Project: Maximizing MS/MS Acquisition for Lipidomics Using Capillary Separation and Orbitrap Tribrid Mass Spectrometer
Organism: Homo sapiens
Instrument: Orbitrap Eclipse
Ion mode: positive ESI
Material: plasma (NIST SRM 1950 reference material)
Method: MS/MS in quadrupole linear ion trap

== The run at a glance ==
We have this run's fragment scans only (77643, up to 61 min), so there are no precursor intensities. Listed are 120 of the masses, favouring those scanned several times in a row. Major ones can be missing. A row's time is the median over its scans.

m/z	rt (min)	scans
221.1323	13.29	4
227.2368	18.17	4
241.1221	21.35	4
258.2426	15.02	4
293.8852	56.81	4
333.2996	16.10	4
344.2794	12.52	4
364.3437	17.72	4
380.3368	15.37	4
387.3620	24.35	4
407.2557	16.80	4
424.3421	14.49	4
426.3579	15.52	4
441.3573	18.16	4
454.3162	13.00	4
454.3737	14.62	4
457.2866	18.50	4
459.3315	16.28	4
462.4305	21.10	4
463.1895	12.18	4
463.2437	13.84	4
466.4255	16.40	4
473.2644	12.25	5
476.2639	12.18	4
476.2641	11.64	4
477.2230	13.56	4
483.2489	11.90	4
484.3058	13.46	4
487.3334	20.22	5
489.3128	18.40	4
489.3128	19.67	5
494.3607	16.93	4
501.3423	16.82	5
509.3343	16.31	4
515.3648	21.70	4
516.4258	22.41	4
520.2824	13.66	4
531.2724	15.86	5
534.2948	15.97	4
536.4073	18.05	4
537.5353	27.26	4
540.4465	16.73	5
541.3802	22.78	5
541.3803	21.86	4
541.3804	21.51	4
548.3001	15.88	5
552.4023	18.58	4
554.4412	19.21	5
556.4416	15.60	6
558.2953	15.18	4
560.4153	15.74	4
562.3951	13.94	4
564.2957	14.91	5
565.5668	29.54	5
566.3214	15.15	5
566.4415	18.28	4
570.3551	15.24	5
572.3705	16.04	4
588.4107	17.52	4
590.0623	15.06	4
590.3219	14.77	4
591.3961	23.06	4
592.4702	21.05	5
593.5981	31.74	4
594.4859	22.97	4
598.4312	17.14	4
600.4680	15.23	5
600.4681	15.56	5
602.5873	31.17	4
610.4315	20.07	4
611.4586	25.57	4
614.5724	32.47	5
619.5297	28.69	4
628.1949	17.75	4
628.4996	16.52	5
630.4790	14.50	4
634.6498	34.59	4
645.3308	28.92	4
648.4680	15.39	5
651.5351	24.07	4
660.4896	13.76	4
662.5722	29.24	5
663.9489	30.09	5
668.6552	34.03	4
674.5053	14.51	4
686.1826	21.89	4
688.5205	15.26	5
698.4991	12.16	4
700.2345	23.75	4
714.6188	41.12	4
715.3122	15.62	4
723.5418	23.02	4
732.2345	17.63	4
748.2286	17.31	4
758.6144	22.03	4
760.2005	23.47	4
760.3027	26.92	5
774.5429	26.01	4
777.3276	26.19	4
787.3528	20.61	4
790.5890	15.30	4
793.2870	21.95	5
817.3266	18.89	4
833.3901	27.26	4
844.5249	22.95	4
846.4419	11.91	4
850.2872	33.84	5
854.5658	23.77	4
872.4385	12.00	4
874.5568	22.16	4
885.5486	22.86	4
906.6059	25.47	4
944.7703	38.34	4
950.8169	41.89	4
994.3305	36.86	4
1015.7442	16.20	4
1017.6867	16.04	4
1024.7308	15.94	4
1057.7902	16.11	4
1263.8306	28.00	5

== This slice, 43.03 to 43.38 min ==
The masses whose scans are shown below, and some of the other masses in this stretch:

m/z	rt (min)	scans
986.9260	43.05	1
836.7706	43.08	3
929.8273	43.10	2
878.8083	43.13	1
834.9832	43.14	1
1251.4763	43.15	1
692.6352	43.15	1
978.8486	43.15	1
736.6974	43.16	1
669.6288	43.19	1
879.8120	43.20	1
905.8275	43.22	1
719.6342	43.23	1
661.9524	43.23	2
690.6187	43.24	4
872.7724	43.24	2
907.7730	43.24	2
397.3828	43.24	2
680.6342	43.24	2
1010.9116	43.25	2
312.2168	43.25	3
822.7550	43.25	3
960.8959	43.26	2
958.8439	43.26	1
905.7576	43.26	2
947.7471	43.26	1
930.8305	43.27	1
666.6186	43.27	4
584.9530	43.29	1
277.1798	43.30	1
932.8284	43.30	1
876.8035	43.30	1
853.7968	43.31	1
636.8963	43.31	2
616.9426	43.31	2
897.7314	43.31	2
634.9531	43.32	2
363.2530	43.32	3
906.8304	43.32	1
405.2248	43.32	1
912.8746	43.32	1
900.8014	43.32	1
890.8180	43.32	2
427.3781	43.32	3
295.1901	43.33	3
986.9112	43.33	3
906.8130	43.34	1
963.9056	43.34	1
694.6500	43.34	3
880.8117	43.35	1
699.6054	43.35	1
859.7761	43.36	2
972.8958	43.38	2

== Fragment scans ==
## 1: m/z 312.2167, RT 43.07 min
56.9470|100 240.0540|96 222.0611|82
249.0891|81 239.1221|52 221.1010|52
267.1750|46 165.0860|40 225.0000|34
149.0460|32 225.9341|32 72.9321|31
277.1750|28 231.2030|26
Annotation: Best ion formula, uncertain: C17H30NO4+. Some main peaks are unassigned, so the spectrum may be mixed.

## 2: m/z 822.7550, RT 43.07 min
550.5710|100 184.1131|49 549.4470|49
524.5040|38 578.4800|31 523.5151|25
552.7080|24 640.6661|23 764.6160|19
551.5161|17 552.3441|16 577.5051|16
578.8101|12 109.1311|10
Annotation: Best ion formula, uncertain: C51H100NO6+.

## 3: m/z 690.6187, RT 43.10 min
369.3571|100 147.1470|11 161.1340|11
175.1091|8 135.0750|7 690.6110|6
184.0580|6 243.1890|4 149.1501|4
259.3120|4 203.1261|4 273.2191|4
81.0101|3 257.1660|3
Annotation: Composition C47H80NO2+; not identified further.

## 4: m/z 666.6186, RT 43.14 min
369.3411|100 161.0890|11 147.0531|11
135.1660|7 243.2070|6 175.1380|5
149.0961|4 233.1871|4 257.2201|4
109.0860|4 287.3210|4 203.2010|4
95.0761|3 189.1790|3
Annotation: Best ion formula, uncertain: C45H80NO2+.

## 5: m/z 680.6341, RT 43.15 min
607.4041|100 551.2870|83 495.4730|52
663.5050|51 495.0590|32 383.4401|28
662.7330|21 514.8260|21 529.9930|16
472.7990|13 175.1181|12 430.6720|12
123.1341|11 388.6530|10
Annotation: Best ion formula, uncertain: C46H82NO2+. This scan alone may not settle the call. Some main peaks are unassigned, so the spectrum may be mixed.

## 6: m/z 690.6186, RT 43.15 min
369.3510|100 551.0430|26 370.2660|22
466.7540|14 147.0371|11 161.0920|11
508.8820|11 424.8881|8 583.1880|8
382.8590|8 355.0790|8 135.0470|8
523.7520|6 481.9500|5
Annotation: Fragments are those of a cholesteryl ester. Mass fits CE 20:4, C47H76O2, as [M+NH4]+.
Assigned peaks:
369.3510: C27H45+

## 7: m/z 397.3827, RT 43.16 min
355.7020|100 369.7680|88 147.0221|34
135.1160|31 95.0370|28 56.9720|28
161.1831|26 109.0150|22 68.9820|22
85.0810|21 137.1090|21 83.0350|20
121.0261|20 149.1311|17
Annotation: Not annotated.

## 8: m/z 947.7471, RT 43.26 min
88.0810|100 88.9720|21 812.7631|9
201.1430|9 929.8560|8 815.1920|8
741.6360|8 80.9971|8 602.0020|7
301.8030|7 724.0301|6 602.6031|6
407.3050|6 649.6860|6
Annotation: Best ion formula, uncertain: C59H104KO6+. Another ion of the same compound would help confirm this. Some main peaks are unassigned, so the spectrum may be mixed.

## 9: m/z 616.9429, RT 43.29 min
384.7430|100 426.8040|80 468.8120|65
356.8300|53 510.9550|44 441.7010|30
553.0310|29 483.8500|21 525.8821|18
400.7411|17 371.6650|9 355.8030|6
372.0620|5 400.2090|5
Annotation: Reads as inorganic or metal-containing ion. Confidence 0.65.

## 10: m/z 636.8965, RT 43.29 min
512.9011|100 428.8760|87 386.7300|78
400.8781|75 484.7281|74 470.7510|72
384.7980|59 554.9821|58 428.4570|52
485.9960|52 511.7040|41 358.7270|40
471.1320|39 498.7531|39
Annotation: Reads as inorganic or metal-containing ion. Confidence 0.65.

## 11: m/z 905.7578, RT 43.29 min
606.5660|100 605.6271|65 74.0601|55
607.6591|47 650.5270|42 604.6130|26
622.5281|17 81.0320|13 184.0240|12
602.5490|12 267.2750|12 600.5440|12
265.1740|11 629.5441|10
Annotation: Best ion formula, uncertain: C57H102NaO6+. Another ion of the same compound would help confirm this.

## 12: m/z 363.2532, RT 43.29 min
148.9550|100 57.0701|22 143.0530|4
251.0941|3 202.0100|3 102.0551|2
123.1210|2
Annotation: Composition C22H35O4+; not identified further. This scan alone may not settle the call. Some main peaks are unassigned, so the spectrum may be mixed.

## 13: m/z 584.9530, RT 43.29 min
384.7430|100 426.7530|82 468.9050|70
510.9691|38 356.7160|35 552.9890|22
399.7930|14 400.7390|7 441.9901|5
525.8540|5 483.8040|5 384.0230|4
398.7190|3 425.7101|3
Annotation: Reads as inorganic or metal-containing ion. Confidence 0.65.

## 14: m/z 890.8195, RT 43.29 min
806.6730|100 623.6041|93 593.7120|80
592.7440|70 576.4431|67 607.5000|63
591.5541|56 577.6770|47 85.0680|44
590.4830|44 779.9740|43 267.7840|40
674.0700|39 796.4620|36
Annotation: Best ion formula, uncertain: C56H108NO6+. This scan alone may not settle the call. Some main peaks are unassigned, so the spectrum may be mixed.

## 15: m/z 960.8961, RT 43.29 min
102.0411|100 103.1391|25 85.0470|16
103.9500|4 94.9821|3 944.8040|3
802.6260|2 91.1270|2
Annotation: Best ion formula, uncertain: C61H118NO6+. Some main peaks are unassigned, so the spectrum may be mixed.

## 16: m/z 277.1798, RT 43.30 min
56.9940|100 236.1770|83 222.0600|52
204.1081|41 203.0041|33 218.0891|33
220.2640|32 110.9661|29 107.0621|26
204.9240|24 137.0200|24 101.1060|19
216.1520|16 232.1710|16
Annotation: Best ion formula, uncertain: C17H25O3+. Another ion of the same compound would help confirm this. Some main peaks are unassigned, so the spectrum may be mixed.

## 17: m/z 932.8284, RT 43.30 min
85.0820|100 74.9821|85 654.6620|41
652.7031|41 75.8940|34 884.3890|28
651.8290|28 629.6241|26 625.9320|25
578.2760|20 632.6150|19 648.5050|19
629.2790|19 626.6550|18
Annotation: Best ion formula, uncertain: C58H110NO7+. Another ion of the same compound would help confirm this. Some main peaks are unassigned, so the spectrum may be mixed.

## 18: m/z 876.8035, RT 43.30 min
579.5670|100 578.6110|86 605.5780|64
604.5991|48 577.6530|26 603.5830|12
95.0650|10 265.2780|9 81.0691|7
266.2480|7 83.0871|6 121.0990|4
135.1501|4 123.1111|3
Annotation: Best ion formula, uncertain: C55H106NO6+.

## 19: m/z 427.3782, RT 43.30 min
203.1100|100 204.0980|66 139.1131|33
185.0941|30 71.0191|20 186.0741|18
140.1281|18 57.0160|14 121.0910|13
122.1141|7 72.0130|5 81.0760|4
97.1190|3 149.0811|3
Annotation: Composition C26H51O4+; not identified further. This scan alone may not settle the call. Some main peaks are unassigned, so the spectrum may be mixed.

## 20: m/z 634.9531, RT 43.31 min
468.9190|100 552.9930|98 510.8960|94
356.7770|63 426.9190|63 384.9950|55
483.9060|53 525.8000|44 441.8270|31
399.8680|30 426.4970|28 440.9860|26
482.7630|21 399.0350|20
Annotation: Reads as inorganic or metal-containing ion. Confidence 0.65.

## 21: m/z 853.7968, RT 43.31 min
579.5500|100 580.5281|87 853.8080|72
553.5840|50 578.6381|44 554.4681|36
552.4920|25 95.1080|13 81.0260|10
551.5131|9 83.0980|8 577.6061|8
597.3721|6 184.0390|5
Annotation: Best ion formula, uncertain: C52H105N2O6+. Another ion of the same compound would help confirm this.

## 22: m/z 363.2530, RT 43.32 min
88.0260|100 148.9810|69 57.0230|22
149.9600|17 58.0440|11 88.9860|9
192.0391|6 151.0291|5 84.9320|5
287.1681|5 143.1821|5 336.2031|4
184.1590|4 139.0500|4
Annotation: Composition C22H35O4+; not identified further. This scan alone may not settle the call. Some main peaks are unassigned, so the spectrum may be mixed.

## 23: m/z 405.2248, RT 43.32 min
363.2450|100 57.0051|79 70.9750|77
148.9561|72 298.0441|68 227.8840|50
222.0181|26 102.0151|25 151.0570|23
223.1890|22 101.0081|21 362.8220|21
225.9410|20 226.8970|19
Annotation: Best ion formula, uncertain: C21H34NaO6+. Another ion of the same compound would help confirm this.

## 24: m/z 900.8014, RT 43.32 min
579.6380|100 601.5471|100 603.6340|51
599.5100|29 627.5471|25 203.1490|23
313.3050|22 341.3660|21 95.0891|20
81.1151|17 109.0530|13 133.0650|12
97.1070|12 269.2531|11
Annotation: Composition C57H106NO6+; not identified further.

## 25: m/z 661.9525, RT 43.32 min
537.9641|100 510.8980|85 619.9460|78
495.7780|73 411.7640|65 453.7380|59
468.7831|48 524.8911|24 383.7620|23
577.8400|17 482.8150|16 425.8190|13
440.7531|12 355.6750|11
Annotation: Reads as inorganic or metal-containing ion. Confidence 0.65.

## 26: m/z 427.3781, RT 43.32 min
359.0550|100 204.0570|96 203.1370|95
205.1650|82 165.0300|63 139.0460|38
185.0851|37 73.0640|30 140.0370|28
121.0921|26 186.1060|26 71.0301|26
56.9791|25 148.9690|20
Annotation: Best ion formula, uncertain: C26H51O4+. Some main peaks are unassigned, so the spectrum may be mixed.

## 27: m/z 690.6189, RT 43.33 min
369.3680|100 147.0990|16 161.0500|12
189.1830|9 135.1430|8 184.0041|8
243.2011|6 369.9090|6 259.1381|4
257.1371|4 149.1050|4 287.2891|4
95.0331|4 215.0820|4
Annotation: Best ion formula, uncertain: C47H80NO2+. This scan alone may not settle the call. Some main peaks are unassigned, so the spectrum may be mixed.

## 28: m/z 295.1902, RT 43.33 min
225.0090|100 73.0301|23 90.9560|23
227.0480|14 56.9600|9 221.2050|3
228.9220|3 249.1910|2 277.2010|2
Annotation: Reads as siloxane background ion. This scan alone may not settle the call. Confidence 0.93.

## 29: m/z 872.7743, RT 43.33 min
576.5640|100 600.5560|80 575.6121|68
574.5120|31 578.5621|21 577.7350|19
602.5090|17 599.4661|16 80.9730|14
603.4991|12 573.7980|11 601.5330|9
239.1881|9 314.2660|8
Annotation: Best ion formula, uncertain: C55H102NO6+. This scan alone may not settle the call.

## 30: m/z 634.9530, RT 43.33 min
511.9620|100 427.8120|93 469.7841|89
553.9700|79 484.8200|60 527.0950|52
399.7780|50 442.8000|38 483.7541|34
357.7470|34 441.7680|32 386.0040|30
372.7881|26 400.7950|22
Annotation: Reads as inorganic or metal-containing ion. Confidence 0.65.

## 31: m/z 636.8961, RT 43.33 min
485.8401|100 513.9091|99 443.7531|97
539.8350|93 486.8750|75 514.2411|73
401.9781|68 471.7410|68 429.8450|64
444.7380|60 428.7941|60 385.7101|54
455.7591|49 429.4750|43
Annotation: Reads as inorganic or metal-containing ion. Confidence 0.65.

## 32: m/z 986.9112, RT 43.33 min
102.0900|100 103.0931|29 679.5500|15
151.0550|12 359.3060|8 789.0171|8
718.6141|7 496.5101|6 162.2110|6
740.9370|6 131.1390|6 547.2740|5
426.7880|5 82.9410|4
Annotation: Best ion formula, uncertain: C63H120NO6+.

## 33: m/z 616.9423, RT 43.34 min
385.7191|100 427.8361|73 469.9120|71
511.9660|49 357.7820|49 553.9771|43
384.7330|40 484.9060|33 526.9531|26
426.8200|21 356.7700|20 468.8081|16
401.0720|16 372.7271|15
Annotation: Reads as inorganic or metal-containing ion. Confidence 0.65.

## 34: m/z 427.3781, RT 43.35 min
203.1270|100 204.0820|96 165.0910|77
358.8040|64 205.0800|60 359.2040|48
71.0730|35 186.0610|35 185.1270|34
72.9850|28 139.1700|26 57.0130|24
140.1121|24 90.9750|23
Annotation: Composition C26H51O4+; not identified further. Some main peaks are unassigned, so the spectrum may be mixed.

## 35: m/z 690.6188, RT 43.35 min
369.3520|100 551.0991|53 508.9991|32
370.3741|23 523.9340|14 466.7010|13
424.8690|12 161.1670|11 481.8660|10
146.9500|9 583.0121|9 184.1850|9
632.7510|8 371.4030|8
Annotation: Level 3: CE 20:4 | C47H76O2 | [M+NH4]+.

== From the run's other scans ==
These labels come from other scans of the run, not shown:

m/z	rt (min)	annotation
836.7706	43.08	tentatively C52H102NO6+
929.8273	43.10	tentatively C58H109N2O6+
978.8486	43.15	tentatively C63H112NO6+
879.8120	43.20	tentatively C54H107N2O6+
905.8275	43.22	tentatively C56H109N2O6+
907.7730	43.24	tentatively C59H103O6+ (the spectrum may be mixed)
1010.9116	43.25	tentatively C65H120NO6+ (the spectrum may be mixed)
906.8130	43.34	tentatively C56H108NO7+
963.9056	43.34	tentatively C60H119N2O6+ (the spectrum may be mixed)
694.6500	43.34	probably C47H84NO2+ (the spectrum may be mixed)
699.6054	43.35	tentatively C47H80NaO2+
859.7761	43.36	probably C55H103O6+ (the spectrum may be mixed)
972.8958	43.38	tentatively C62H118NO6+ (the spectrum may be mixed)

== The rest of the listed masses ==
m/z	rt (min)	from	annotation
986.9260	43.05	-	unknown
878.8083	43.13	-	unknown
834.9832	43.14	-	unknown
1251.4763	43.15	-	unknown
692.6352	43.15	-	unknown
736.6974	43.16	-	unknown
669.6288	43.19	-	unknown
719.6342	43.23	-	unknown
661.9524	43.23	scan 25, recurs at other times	probably an inorganic or metal-containing ion (perhaps background, or a peak's tail)
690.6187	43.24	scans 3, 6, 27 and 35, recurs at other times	CE 20:4, C47H76O2 [M+NH4]+ (perhaps background, or a peak's tail)
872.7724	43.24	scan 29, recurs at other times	tentatively C55H102NO6+ (perhaps background, or a peak's tail)
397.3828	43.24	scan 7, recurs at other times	unknown (perhaps background, or a peak's tail)
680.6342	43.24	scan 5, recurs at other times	tentatively C46H82NO2+ (the spectrum may be mixed) (perhaps background, or a peak's tail)
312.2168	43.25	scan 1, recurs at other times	tentatively C17H30NO4+ (the spectrum may be mixed) (perhaps background, or a peak's tail)
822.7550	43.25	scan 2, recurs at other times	tentatively C51H100NO6+ (perhaps background, or a peak's tail)
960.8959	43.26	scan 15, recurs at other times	tentatively C61H118NO6+ (the spectrum may be mixed) (perhaps background, or a peak's tail)
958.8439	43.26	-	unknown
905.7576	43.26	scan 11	tentatively C57H102NaO6+
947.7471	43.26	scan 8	tentatively C59H104KO6+ (the spectrum may be mixed)
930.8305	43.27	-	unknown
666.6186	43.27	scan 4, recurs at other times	tentatively C45H80NO2+ (perhaps background, or a peak's tail)
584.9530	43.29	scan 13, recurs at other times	probably an inorganic or metal-containing ion (perhaps background, or a peak's tail)
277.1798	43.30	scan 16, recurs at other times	tentatively C17H25O3+ (the spectrum may be mixed) (perhaps background, or a peak's tail)
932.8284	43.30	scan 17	tentatively C58H110NO7+ (the spectrum may be mixed)
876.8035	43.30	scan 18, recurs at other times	tentatively C55H106NO6+ (perhaps background, or a peak's tail)
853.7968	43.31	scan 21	tentatively C52H105N2O6+
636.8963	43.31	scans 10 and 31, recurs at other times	probably an inorganic or metal-containing ion (perhaps background, or a peak's tail)
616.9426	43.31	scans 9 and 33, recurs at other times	probably an inorganic or metal-containing ion (perhaps background, or a peak's tail)
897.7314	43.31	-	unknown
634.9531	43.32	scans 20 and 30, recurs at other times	probably an inorganic or metal-containing ion (perhaps background, or a peak's tail)
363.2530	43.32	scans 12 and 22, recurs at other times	probably C22H35O4+ (the spectrum may be mixed) (perhaps background, or a peak's tail)
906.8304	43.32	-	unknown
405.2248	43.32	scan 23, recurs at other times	tentatively C21H34NaO6+ (perhaps background, or a peak's tail)
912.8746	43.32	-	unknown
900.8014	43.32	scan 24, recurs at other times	probably C57H106NO6+ (perhaps background, or a peak's tail)
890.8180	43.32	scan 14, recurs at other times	tentatively C56H108NO6+ (the spectrum may be mixed) (perhaps background, or a peak's tail)
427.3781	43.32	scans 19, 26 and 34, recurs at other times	probably C26H51O4+ (the spectrum may be mixed) (perhaps background, or a peak's tail)
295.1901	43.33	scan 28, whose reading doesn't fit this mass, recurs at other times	unknown (perhaps background, or a peak's tail)
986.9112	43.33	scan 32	tentatively C63H120NO6+
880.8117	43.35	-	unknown